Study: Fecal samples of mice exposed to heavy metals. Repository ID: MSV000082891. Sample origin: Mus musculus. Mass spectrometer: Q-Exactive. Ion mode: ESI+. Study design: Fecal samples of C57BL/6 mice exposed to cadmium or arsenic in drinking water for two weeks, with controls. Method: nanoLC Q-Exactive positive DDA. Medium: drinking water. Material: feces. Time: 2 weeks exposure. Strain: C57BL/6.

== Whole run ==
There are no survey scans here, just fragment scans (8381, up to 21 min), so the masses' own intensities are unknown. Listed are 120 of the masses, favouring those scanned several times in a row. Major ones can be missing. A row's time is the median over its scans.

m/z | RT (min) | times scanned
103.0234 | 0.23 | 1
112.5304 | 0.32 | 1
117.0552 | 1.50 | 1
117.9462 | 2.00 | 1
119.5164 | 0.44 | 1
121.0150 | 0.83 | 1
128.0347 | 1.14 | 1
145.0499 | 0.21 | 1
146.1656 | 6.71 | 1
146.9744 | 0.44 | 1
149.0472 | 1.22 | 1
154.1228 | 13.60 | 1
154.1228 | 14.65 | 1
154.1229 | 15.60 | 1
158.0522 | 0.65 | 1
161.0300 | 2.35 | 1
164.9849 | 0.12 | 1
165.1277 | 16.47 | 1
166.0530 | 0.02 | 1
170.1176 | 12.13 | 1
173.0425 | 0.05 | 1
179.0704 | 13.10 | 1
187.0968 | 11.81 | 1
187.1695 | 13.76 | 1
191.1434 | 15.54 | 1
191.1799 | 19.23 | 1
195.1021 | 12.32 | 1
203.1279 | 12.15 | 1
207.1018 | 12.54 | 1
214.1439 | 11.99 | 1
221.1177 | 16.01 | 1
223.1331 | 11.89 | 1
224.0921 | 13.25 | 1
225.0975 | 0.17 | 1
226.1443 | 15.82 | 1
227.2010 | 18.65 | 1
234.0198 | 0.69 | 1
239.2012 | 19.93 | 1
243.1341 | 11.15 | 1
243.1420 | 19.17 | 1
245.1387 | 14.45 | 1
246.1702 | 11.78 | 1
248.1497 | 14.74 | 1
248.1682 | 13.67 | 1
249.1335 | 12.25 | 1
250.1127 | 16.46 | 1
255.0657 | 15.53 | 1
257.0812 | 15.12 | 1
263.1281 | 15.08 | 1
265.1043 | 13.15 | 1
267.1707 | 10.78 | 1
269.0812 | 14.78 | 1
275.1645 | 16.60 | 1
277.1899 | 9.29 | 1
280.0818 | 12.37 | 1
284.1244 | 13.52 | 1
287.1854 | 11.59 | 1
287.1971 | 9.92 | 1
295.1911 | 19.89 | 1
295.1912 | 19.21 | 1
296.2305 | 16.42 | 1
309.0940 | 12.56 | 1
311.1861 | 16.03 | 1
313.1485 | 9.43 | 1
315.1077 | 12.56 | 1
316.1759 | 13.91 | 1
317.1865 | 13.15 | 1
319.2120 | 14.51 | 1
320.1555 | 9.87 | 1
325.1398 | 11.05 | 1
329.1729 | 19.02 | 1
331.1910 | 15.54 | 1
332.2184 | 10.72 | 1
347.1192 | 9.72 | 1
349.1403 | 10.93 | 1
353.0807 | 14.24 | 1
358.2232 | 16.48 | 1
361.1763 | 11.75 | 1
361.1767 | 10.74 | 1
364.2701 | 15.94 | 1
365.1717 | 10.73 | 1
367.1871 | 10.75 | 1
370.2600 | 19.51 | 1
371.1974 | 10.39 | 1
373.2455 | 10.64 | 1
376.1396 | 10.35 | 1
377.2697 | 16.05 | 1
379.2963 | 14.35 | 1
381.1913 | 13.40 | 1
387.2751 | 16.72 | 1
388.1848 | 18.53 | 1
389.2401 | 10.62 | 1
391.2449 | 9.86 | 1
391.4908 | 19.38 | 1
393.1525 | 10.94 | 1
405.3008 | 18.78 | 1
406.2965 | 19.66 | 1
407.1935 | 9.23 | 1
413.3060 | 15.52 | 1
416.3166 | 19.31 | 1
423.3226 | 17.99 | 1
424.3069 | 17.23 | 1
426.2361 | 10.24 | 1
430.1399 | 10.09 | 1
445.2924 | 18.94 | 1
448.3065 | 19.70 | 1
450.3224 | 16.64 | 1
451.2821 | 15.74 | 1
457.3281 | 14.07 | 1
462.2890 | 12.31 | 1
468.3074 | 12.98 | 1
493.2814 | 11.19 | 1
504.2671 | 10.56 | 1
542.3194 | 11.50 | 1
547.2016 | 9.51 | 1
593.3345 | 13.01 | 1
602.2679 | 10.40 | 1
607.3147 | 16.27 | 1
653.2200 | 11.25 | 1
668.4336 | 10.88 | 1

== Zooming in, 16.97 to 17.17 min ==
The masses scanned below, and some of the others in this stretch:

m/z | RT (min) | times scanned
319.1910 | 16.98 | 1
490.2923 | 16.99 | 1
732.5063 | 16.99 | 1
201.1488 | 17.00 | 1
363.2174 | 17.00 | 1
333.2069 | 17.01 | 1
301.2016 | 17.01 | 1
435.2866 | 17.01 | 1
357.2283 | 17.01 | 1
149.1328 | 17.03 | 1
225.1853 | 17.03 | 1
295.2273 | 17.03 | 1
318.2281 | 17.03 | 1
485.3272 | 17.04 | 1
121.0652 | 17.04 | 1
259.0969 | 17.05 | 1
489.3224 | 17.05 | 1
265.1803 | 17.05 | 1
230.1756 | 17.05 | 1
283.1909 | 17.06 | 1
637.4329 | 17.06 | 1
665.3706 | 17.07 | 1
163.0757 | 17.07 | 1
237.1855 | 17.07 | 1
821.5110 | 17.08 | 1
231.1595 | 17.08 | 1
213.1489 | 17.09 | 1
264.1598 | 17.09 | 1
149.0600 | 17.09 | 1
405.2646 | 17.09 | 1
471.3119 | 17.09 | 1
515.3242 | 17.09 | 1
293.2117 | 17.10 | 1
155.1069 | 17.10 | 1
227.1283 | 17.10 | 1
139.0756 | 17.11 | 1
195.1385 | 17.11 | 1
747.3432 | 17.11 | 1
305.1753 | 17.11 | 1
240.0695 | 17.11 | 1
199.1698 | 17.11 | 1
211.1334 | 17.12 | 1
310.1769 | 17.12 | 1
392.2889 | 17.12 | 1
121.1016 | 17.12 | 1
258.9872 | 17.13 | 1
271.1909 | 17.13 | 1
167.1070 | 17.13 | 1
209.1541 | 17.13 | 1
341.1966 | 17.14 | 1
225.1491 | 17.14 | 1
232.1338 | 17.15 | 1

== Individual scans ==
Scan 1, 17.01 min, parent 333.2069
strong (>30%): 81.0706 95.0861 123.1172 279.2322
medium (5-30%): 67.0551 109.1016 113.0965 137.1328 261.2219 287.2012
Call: C20H29O4+; most likely C20H28O4 as [M+H]+. No structure assigned.
Ranked candidates for C20H28O4 [M+H]+:
  Gibberellin A12, C=C1CC23CC1CCC2C1(C)CCCC(C)(C(=O)O)C1C3C(=O)O: 0.09
  pinusolidic acid, C=C1CCC2C(C)(C(=O)O)CCCC2(C)C1CCC1=CCOC1=O: 0.03
  other: 0.88
Annotated peaks:
  287.2012: C19H27O2+ loss of CH2O2
  261.2219: C18H29O+ loss of C2O3
  137.1328: C10H17+
  123.1172: C9H15+
  113.0965: C7H13O+
  109.1016: C8H13+
  95.0861: C7H11+
  81.0706: C6H9+
  67.0551: C5H7+

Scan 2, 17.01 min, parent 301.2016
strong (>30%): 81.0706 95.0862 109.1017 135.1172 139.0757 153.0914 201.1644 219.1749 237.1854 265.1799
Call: C16H29O5+; most likely C16H28O5 as [M+H]+. No structure assigned.
Ranked candidates for C16H28O5 [M+H]+:
  O=C(O)CCCCCCCC(=O)CCCCCCC(=O)O (in silico): 0.11
  other: 0.89
Annotated peaks:
  237.1854: C15H25O2+ loss of CH2O2 + H2O
  219.1749: C15H23O+
  201.1644: C15H21+
  153.0914: C9H13O2+
  139.0757: C8H11O2+
  135.1172: C10H15+
  109.1017: C8H13+
  95.0862: C7H11+
  81.0706: C6H9+

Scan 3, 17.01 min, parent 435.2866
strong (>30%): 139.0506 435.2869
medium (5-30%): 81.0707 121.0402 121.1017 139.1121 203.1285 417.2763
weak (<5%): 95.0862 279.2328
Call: Ion formula C24H39N2O5+; adduct and structure open.
Annotated peaks:
  435.2869: C24H39N2O5+ (precursor)
  417.2763: C24H37N2O4+ loss of H2O
  279.2328: C18H31O2+
  203.1285: C10H19O4+
  139.1121: C9H15O+
  139.0506: C6H7N2O2+
  121.1017: C9H13+
  121.0402: C6H5N2O+
  95.0862: C7H11+
  81.0707: C6H9+

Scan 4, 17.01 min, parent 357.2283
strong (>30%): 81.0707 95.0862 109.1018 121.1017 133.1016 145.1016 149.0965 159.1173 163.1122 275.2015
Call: C19H33O6+; most likely C19H32O6 as [M+H]+. No structure assigned.
Annotated peaks:
  275.2015: C18H27O2+
  163.1122: C11H15O+
  159.1173: C12H15+
  149.0965: C10H13O+
  145.1016: C11H13+
  133.1016: C10H13+
  121.1017: C9H13+
  109.1018: C8H13+
  95.0862: C7H11+
  81.0707: C6H9+

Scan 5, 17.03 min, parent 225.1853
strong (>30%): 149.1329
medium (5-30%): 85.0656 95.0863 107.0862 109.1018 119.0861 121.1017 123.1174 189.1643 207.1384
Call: C14H25O2+; most likely C14H24O2 as [M+H]+. No structure assigned.
Annotated peaks:
  189.1643: C14H21+ loss of 2 H2O
  149.1329: C11H17+ loss of C3H8O2
  123.1174: C9H15+
  121.1017: C9H13+
  119.0861: C9H11+
  109.1018: C8H13+
  107.0862: C8H11+
  95.0863: C7H11+
  85.0656: C5H9O+

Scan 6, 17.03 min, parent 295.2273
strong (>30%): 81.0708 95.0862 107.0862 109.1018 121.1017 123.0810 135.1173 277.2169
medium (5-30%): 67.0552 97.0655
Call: Ion formula C18H31O3+; adduct and structure open.
Annotated peaks:
  277.2169: C18H29O2+ loss of H2O
  135.1173: C10H15+
  123.0810: C8H11O+
  121.1017: C9H13+
  109.1018: C8H13+
  107.0862: C8H11+
  97.0655: C6H9O+
  95.0862: C7H11+
  81.0708: C6H9+
  67.0552: C5H7+

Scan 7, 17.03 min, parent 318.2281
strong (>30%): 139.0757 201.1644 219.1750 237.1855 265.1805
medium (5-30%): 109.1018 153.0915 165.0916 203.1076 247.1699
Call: Appears at about the same time as scan 2, and together they fit one molecule, C16H28O5, as [M+H]+ there and [M+NH4]+ here. So this ion is probably C16H32NO5+.
Annotated peaks:
  265.1805: C16H25O3+ loss of 2 H2O + NH3
  247.1699: C16H23O2+
  237.1855: C15H25O2+
  219.1750: C15H23O+
  201.1644: C15H21+
  165.0916: C10H13O2+
  153.0915: C9H13O2+
  139.0757: C8H11O2+
  109.1018: C8H13+

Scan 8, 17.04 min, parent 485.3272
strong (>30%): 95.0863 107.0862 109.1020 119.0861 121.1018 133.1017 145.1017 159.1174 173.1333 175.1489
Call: Ion formula C30H45O5+; adduct and structure open.
Annotated peaks:
  175.1489: C13H19+
  173.1333: C13H17+
  159.1174: C12H15+
  145.1017: C11H13+
  133.1017: C10H13+
  121.1018: C9H13+
  119.0861: C9H11+
  109.1020: C8H13+
  107.0862: C8H11+
  95.0863: C7H11+

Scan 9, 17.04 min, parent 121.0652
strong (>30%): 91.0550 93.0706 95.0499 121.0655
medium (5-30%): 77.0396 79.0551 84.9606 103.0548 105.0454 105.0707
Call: Ion formula C8H9O+; adduct and structure open.
Annotated peaks:
  121.0655: C8H9O+ (precursor)
  103.0548: C8H7+ loss of H2O
  95.0499: C6H7O+ loss of C2H2
  93.0706: C7H9+ loss of CO
  91.0550: C7H7+ loss of CH2O
  79.0551: C6H7+ loss of C2H2O
  77.0396: C6H5+ loss of C2H4O

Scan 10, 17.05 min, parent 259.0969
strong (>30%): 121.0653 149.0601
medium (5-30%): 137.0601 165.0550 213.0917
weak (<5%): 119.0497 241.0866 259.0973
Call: Ion formula C15H15O4+; adduct and structure open.
Annotated peaks:
  259.0973: C15H15O4+ (precursor)
  213.0917: C14H13O2+ loss of CH2O2
  165.0550: C9H9O3+ loss of C6H6O
  149.0601: C9H9O2+
  137.0601: C8H9O2+
  121.0653: C8H9O+

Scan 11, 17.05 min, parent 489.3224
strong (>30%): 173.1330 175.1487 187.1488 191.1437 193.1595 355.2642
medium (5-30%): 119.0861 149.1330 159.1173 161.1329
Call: Formula only (level 4): ion C29H45O6+; adduct uncertain.
Annotated peaks:
  355.2642: C24H35O2+
  193.1595: C13H21O+
  191.1437: C13H19O+
  187.1488: C14H19+
  175.1487: C13H19+
  173.1330: C13H17+
  161.1329: C12H17+
  159.1173: C12H15+
  149.1330: C11H17+
  119.0861: C9H11+

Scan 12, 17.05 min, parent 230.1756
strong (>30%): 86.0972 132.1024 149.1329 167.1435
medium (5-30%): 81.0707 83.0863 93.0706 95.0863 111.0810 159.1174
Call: Ion formula C12H24NO3+; adduct and structure open.
Annotated peaks:
  167.1435: C11H19O+ loss of CH5NO2
  159.1174: C12H15+
  149.1329: C11H17+
  132.1024: C6H14NO2+ loss of C6H10O
  111.0810: C7H11O+
  95.0863: C7H11+
  93.0706: C7H9+
  86.0972: C5H12N+
  83.0863: C6H11+
  81.0707: C6H9+

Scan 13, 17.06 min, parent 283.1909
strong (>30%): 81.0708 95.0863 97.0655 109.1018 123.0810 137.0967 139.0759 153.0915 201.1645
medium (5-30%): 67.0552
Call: C16H27O4+; most likely C16H26O4 as [M+H]+. No structure assigned.
Annotated peaks:
  201.1645: C15H21+
  153.0915: C9H13O2+
  139.0759: C8H11O2+
  137.0967: C9H13O+
  123.0810: C8H11O+
  109.1018: C8H13+
  97.0655: C6H9O+
  95.0863: C7H11+
  81.0708: C6H9+
  67.0552: C5H7+

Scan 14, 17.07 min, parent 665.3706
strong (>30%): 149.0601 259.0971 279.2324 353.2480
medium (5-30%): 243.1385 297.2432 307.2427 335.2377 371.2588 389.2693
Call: Formula candidates: C39H53O9+ 0.66. The first would be C39H52O9 as [M+H]+. Under C39H53O9+: assigned ions: 389.2693 C24H37O4+, 371.2588 C24H35O3+, 353.2480 C24H33O2+, 335.2377 C24H31O+, 307.2427 C23H31+, 297.2432 C18H33O3+, 279.2324 C18H31O2+, 259.0971 C15H15O4+, 243.1385 C16H19O2+, 149.0601 C9H9O2+.

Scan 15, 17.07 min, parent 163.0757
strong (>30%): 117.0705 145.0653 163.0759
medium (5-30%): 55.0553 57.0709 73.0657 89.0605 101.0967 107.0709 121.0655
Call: Ion formula C10H11O2+; adduct and structure open.
Annotated peaks:
  163.0759: C10H11O2+ (precursor)
  145.0653: C10H9O+ loss of H2O
  121.0655: C8H9O+ loss of C2H2O
  117.0705: C9H9+ loss of CH2O2
  55.0553: C4H7+

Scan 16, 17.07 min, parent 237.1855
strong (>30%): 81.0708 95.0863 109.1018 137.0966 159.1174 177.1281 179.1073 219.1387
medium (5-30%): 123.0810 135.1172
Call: Ion formula C15H25O2+; adduct and structure open.
Annotated peaks:
  179.1073: C11H15O2+ loss of C4H10
  177.1281: C12H17O+ loss of C3H8O
  159.1174: C12H15+
  137.0966: C9H13O+
  135.1172: C10H15+
  123.0810: C8H11O+
  109.1018: C8H13+
  95.0863: C7H11+
  81.0708: C6H9+

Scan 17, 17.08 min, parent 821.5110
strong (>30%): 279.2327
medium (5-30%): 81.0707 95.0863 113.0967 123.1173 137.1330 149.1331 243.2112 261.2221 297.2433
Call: Fragments with one fitting formula: 149.1331 C11H17+, 137.1330 C10H17+, 123.1173 C9H15+, 113.0967 C7H13O+, 95.0863 C7H11+, 81.0707 C6H9+.

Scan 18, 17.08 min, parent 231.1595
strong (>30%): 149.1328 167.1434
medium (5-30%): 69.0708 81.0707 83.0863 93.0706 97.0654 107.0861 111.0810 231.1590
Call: C12H23O4+; most likely C12H22O4 as [M+H]+. No structure assigned. Likely class: Fatty Acyls.
Ranked candidates for C12H22O4 [M+H]+:
  Dodecanedioic acid, O=C(O)CCCCCCCCCCC(=O)O: 0.40
  other: 0.60
Annotated peaks:
  231.1590: C12H23O4+ (precursor)
  167.1434: C11H19O+ loss of CH2O2 + H2O
  149.1328: C11H17+
  111.0810: C7H11O+
  107.0861: C8H11+
  97.0654: C6H9O+
  93.0706: C7H9+
  83.0863: C6H11+
  81.0707: C6H9+
  69.0708: C5H9+

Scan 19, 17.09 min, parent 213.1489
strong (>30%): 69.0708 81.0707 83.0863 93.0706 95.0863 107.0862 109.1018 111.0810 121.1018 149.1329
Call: The ion is best explained as C12H21O3+.
Annotated peaks:
  149.1329: C11H17+ loss of CH2O2 + H2O
  121.1018: C9H13+ loss of C3H8O3
  111.0810: C7H11O+
  109.1018: C8H13+
  107.0862: C8H11+
  95.0863: C7H11+
  93.0706: C7H9+
  83.0863: C6H11+
  81.0707: C6H9+
  69.0708: C5H9+

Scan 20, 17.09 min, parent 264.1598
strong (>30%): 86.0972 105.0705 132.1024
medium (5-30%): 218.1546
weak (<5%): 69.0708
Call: C15H22NO3+; most likely C15H21NO3 as [M+H]+. No structure assigned. Likely class: Carboxylic acids and derivatives.
Annotated peaks:
  218.1546: C14H20NO+ loss of CH2O2
  132.1024: C6H14NO2+
  105.0705: C8H9+
  86.0972: C5H12N+

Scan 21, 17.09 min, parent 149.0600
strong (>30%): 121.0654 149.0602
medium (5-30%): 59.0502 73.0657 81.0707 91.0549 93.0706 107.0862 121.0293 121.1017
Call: Ion formula C9H9O2+; adduct and structure open.
Annotated peaks:
  149.0602: C9H9O2+ (precursor)
  121.0654: C8H9O+ loss of CO
  121.0293: C7H5O2+ loss of C2H4
  93.0706: C7H9+ loss of C2O2
  91.0549: C7H7+ loss of C2H2O2

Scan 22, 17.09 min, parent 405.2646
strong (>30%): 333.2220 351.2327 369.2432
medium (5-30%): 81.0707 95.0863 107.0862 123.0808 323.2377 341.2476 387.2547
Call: Level 3: related to the [M+H]+ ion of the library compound, CC(CCC(=O)O)C1CCC2C3C(=O)C(O)C4CC(O)CCC4(C)C3CCC12C, with -H2 (-2.0157 Da). Likely C24H36O5, observed as [M+H]+. The formula is firmer than the structure.
Annotated peaks:
  387.2547: C24H35O4+ loss of H2O
  369.2432: C24H33O3+ loss of 2 H2O
  351.2327: C24H31O2+ loss of 3 H2O
  333.2220: C24H29O+
  323.2377: C23H31O+
  123.0808: C8H11O+
  107.0862: C8H11+
  95.0863: C7H11+
  81.0707: C6H9+

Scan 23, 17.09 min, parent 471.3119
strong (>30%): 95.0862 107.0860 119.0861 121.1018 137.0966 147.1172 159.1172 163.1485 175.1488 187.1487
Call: C29H43O5+; most likely C29H42O5 as [M+H]+. No structure assigned.
Annotated peaks:
  187.1487: C14H19+
  175.1488: C13H19+
  163.1485: C12H19+
  159.1172: C12H15+
  147.1172: C11H15+
  137.0966: C9H13O+
  121.1018: C9H13+
  119.0861: C9H11+
  107.0860: C8H11+
  95.0862: C7H11+

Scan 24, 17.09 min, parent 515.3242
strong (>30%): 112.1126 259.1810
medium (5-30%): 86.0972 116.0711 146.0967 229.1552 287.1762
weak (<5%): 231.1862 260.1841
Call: C28H43N4O5+; most likely C28H42N4O5 as [M+H]+. No structure assigned.
Annotated peaks:
  287.1762: C17H23N2O2+
  259.1810: C16H23N2O+
  229.1552: C11H21N2O3+
  146.0967: C10H12N+
  116.0711: C5H10NO2+
  112.1126: C7H14N+
  86.0972: C5H12N+

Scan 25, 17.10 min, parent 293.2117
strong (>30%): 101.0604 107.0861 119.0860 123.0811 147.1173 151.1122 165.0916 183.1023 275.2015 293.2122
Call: Ion formula C18H29O3+; adduct and structure open.
Annotated peaks:
  293.2122: C18H29O3+ (precursor)
  275.2015: C18H27O2+ loss of H2O
  183.1023: C10H15O3+
  165.0916: C10H13O2+
  151.1122: C10H15O+
  147.1173: C11H15+
  123.0811: C8H11O+
  119.0860: C9H11+
  107.0861: C8H11+
  101.0604: C5H9O2+

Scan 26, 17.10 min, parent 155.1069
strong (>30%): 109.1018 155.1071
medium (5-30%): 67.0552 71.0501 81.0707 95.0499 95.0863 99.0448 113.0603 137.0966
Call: C9H15O2+; most likely C9H14O2 as [M+H]+. No structure assigned.
Ranked candidates for C9H14O2 [M+H]+:
  5-pent-1-enyloxolan-2-one, CCCC=CC1CCC(=O)O1: 0.21
  other: 0.79
Annotated peaks:
  155.1071: C9H15O2+ (precursor)
  137.0966: C9H13O+ loss of H2O
  113.0603: C6H9O2+ loss of C3H6
  109.1018: C8H13+ loss of CH2O2
  99.0448: C5H7O2+ loss of C4H8
  95.0863: C7H11+ loss of C2H4O2
  95.0499: C6H7O+ loss of C3H8O
  81.0707: C6H9+ loss of C3H6O2
  71.0501: C4H7O+ loss of C5H8O
  67.0552: C5H7+ loss of C4H8O2

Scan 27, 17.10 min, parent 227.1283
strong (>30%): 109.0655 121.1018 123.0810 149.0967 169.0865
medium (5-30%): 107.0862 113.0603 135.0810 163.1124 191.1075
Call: Ion formula C12H19O4+; adduct and structure open.
Annotated peaks:
  191.1075: C12H15O2+ loss of 2 H2O
  169.0865: C9H13O3+ loss of C3H6O
  163.1124: C11H15O+ loss of CH2O2 + H2O
  149.0967: C10H13O+ loss of C2H6O3
  135.0810: C9H11O+ loss of C3H8O3
  123.0810: C8H11O+
  121.1018: C9H13+
  113.0603: C6H9O2+
  109.0655: C7H9O+
  107.0862: C8H11+

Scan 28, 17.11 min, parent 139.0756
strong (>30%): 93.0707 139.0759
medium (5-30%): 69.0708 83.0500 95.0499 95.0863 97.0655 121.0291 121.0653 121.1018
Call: C8H11O2+; most likely C8H10O2 as [M+H]+. No structure assigned.
Annotated peaks:
  139.0759: C8H11O2+ (precursor)
  121.0653: C8H9O+ loss of H2O
  97.0655: C6H9O+ loss of C2H2O
  95.0863: C7H11+ loss of CO2
  95.0499: C6H7O+ loss of C2H4O
  93.0707: C7H9+ loss of CH2O2
  83.0500: C5H7O+ loss of C3H4O
  69.0708: C5H9+ loss of C3H2O2

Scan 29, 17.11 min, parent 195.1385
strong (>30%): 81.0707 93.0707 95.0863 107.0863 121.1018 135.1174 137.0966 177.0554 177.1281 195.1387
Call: Ion formula C12H19O2+; adduct and structure open.
Annotated peaks:
  195.1387: C12H19O2+ (precursor)
  177.1281: C12H17O+ loss of H2O
  137.0966: C9H13O+ loss of C3H6O
  135.1174: C10H15+ loss of C2H4O2
  121.1018: C9H13+ loss of C3H6O2
  107.0863: C8H11+ loss of C4H8O2
  95.0863: C7H11+
  93.0707: C7H9+
  81.0707: C6H9+

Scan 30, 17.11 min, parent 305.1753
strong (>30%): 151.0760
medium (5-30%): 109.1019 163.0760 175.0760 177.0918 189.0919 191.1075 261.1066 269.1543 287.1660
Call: Ion formula C18H25O4+; adduct and structure open.
Annotated peaks:
  287.1660: C18H23O3+ loss of H2O
  269.1543: C18H21O2+ loss of 2 H2O
  191.1075: C12H15O2+
  189.0919: C12H13O2+
  177.0918: C11H13O2+
  175.0760: C11H11O2+
  163.0760: C10H11O2+
  151.0760: C9H11O2+
  109.1019: C8H13+

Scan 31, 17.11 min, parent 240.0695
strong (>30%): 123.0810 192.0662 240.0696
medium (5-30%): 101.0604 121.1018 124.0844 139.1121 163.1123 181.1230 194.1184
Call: Tentative composition C11H14NO3S+.
Annotated peaks:
  240.0696: C11H14NO3S+ (precursor)
  192.0662: C10H10NO3+ loss of CH4S
  123.0810: C8H11O+
  121.1018: C9H13+
  101.0604: C5H9O2+

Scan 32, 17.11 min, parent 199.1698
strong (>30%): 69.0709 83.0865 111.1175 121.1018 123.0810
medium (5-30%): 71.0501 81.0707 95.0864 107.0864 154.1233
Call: C12H23O2+; most likely C12H22O2 as [M+H]+. No structure assigned.
Annotated peaks:
  121.1018: C9H13+
  111.1175: C8H15+ loss of C4H8O2
  107.0864: C8H11+
  95.0864: C7H11+
  83.0865: C6H11+
  81.0707: C6H9+
  71.0501: C4H7O+
  69.0709: C5H9+

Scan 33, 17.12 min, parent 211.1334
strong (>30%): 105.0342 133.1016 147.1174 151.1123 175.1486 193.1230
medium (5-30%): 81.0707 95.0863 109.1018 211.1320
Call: C12H19O3+; most likely C12H18O3 as [M+H]+. No structure assigned.
Annotated peaks:
  211.1320: C12H19O3+ (precursor)
  193.1230: C12H17O2+ loss of H2O
  151.1123: C10H15O+ loss of C2H4O2
  147.1174: C11H15+ loss of CH2O2 + H2O
  133.1016: C10H13+ loss of C2H6O3
  109.1018: C8H13+
  105.0342: C7H5O+
  95.0863: C7H11+
  81.0707: C6H9+

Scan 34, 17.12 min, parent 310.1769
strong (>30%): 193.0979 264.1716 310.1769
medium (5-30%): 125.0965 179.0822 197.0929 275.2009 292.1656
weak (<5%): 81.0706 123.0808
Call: C15H24N3O4+; most likely C15H23N3O4 as [M+H]+. No structure assigned. Likely class: Carboxylic acids and derivatives.
Annotated peaks:
  310.1769: C15H24N3O4+ (precursor)
  264.1716: C14H22N3O2+ loss of CH2O2
  197.0929: C9H13N2O3+
  193.0979: C10H13N2O2+
  179.0822: C9H11N2O2+
  125.0965: C8H13O+
  123.0808: C8H11O+
  81.0706: C6H9+

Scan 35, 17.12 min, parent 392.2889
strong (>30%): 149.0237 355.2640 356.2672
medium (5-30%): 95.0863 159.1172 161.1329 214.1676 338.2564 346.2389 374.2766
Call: C24H39O4+; most likely C24H38O4 as [M+H]+. No structure assigned. What was isolated is the M+1 isotope of that ion.

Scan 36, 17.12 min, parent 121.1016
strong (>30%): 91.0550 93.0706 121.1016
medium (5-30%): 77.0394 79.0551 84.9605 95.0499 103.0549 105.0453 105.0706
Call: Ion formula C9H13+; adduct and structure open.
Ranked candidates for C9H14O [M+H-H2O]+:
  2-methylocta-3,5,7-trien-2-ol, C=CC=CC=CC(C)(C)O: 0.13
  nona-3,5,7-trien-2-ol, CC=CC=CC=CC(C)O: 0.09
  2,6-dimethylhept-5-en-3-yn-2-ol, CC(C)=CC#CC(C)(C)O: 0.04
  other: 0.74
Annotated peaks:
  121.1016: C9H13+ (precursor)
  105.0706: C8H9+ loss of CH4
  93.0706: C7H9+ loss of C2H4
  91.0550: C7H7+ loss of C2H6
  79.0551: C6H7+ loss of C3H6
  77.0394: C6H5+ loss of C3H8

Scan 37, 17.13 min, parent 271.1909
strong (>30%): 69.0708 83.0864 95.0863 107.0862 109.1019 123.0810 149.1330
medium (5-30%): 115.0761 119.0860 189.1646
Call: C15H27O4+; most likely C15H26O4 as [M+H]+. No structure assigned.
Annotated peaks:
  189.1646: C14H21+
  149.1330: C11H17+
  123.0810: C8H11O+
  119.0860: C9H11+
  115.0761: C6H11O2+
  109.1019: C8H13+
  107.0862: C8H11+
  95.0863: C7H11+
  83.0864: C6H11+
  69.0708: C5H9+

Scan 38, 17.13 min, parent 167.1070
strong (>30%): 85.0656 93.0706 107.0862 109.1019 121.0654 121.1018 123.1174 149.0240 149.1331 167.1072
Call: Ion formula C10H15O2+; adduct and structure open.
Annotated peaks:
  167.1072: C10H15O2+ (precursor)
  123.1174: C9H15+ loss of CO2
  121.1018: C9H13+ loss of CH2O2
  121.0654: C8H9O+ loss of C2H6O
  109.1019: C8H13+ loss of C2H2O2
  107.0862: C8H11+ loss of C2H4O2
  93.0706: C7H9+ loss of C3H6O2
  85.0656: C5H9O+ loss of C5H6O

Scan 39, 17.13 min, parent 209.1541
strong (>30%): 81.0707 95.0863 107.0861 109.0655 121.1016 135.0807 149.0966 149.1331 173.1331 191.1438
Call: Ion formula C13H21O2+; adduct and structure open.
Annotated peaks:
  191.1438: C13H19O+ loss of H2O
  173.1331: C13H17+ loss of 2 H2O
  149.1331: C11H17+ loss of C2H4O2
  149.0966: C10H13O+ loss of C3H8O
  135.0807: C9H11O+ loss of C4H10O
  121.1016: C9H13+ loss of C4H8O2
  109.0655: C7H9O+
  107.0861: C8H11+
  95.0863: C7H11+
  81.0707: C6H9+

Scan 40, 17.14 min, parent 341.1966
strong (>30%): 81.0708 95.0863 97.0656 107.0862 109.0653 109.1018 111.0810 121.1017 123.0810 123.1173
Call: Ion formula C18H29O6+; adduct and structure open.
Annotated peaks:
  123.1173: C9H15+
  123.0810: C8H11O+
  121.1017: C9H13+
  111.0810: C7H11O+
  109.1018: C8H13+
  109.0653: C7H9O+
  107.0862: C8H11+
  97.0656: C6H9O+
  95.0863: C7H11+
  81.0708: C6H9+

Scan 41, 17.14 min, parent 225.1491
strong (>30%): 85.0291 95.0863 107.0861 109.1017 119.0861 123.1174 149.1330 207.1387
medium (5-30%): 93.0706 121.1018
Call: C13H21O3+; most likely C13H20O3 as [M+H]+. No structure assigned.
Annotated peaks:
  207.1387: C13H19O2+ loss of H2O
  149.1330: C11H17+ loss of C2H4O3
  123.1174: C9H15+
  121.1018: C9H13+
  119.0861: C9H11+
  109.1017: C8H13+
  107.0861: C8H11+
  95.0863: C7H11+
  93.0706: C7H9+
  85.0291: C4H5O2+

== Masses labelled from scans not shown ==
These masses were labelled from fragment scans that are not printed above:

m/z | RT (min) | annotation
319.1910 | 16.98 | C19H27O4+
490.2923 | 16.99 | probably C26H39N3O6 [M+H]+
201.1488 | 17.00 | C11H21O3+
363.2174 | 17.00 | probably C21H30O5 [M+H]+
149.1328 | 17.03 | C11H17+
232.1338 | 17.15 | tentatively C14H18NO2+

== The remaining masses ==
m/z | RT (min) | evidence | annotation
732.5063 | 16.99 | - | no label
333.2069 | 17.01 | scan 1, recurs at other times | probably C20H28O4 [M+H]+ (perhaps background, or a peak's tail)
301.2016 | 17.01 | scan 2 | probably C16H28O5 [M+H]+
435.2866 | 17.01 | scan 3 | C24H39N2O5+
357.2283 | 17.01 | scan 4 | probably C19H32O6 [M+H]+
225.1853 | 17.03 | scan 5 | probably C14H24O2 [M+H]+
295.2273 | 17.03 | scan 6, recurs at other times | C18H31O3+ (perhaps background, or a peak's tail)
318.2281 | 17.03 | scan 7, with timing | probably [M+NH4]+ of the molecule that gives 301.2016 (C16H28O5)
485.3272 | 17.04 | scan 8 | C30H45O5+
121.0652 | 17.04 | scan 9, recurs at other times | C8H9O+ (perhaps background, or a peak's tail)
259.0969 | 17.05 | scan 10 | C15H15O4+
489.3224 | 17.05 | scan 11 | C29H45O6+
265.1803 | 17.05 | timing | probably [M+H-2H2O]+ of the molecule that gives 301.2016 (C16H28O5)
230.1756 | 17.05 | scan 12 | C12H24NO3+
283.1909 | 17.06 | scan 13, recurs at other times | probably C16H26O4 [M+H]+ (perhaps background, or a peak's tail)
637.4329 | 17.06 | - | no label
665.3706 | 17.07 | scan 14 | no label
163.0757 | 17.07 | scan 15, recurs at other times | C10H11O2+ (perhaps background, or a peak's tail)
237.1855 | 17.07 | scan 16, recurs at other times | C15H25O2+ (perhaps background, or a peak's tail)
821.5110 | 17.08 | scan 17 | no label
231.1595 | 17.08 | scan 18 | probably C12H22O4 [M+H]+
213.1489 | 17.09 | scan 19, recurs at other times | C12H21O3+ (perhaps background, or a peak's tail)
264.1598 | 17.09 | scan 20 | probably C15H21NO3 [M+H]+
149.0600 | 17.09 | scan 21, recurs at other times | C9H9O2+ (perhaps background, or a peak's tail)
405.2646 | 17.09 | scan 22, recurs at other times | probably C24H36O5 [M+H]+ (perhaps background, or a peak's tail)
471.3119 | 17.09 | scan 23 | probably C29H42O5 [M+H]+
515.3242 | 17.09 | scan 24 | probably C28H42N4O5 [M+H]+
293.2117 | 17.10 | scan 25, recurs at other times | C18H29O3+ (perhaps background, or a peak's tail)
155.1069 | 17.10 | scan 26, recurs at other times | probably C9H14O2 [M+H]+ (perhaps background, or a peak's tail)
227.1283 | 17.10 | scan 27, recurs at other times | C12H19O4+ (perhaps background, or a peak's tail)
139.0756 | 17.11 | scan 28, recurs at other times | probably C8H10O2 [M+H]+ (perhaps background, or a peak's tail)
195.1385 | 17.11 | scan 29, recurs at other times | C12H19O2+ (perhaps background, or a peak's tail)
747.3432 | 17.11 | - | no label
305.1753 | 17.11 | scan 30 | C18H25O4+
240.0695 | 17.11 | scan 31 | tentatively C11H14NO3S+
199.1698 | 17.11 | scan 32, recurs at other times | probably C12H22O2 [M+H]+ (perhaps background, or a peak's tail)
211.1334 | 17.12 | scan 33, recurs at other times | probably C12H18O3 [M+H]+ (perhaps background, or a peak's tail)
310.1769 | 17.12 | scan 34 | probably C15H23N3O4 [M+H]+
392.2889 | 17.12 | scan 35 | perhaps an isotope peak of C24H39O4+
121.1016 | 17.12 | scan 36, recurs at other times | C9H13+ (perhaps background, or a peak's tail)
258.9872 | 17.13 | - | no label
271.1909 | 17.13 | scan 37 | probably C15H26O4 [M+H]+
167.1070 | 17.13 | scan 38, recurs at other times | C10H15O2+ (perhaps background, or a peak's tail)
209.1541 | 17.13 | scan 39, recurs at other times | C13H21O2+ (perhaps background, or a peak's tail)
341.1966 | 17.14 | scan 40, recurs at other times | C18H29O6+ (perhaps background, or a peak's tail)
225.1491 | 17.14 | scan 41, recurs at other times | probably C13H20O3 [M+H]+ (perhaps background, or a peak's tail)

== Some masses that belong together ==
- At 17.01 min, 3 masses probably come from one molecule, C16H28O5: 301.2016 [M+H]+, 318.2281 [M+NH4]+ and 265.1803 [M+H-2H2O]+.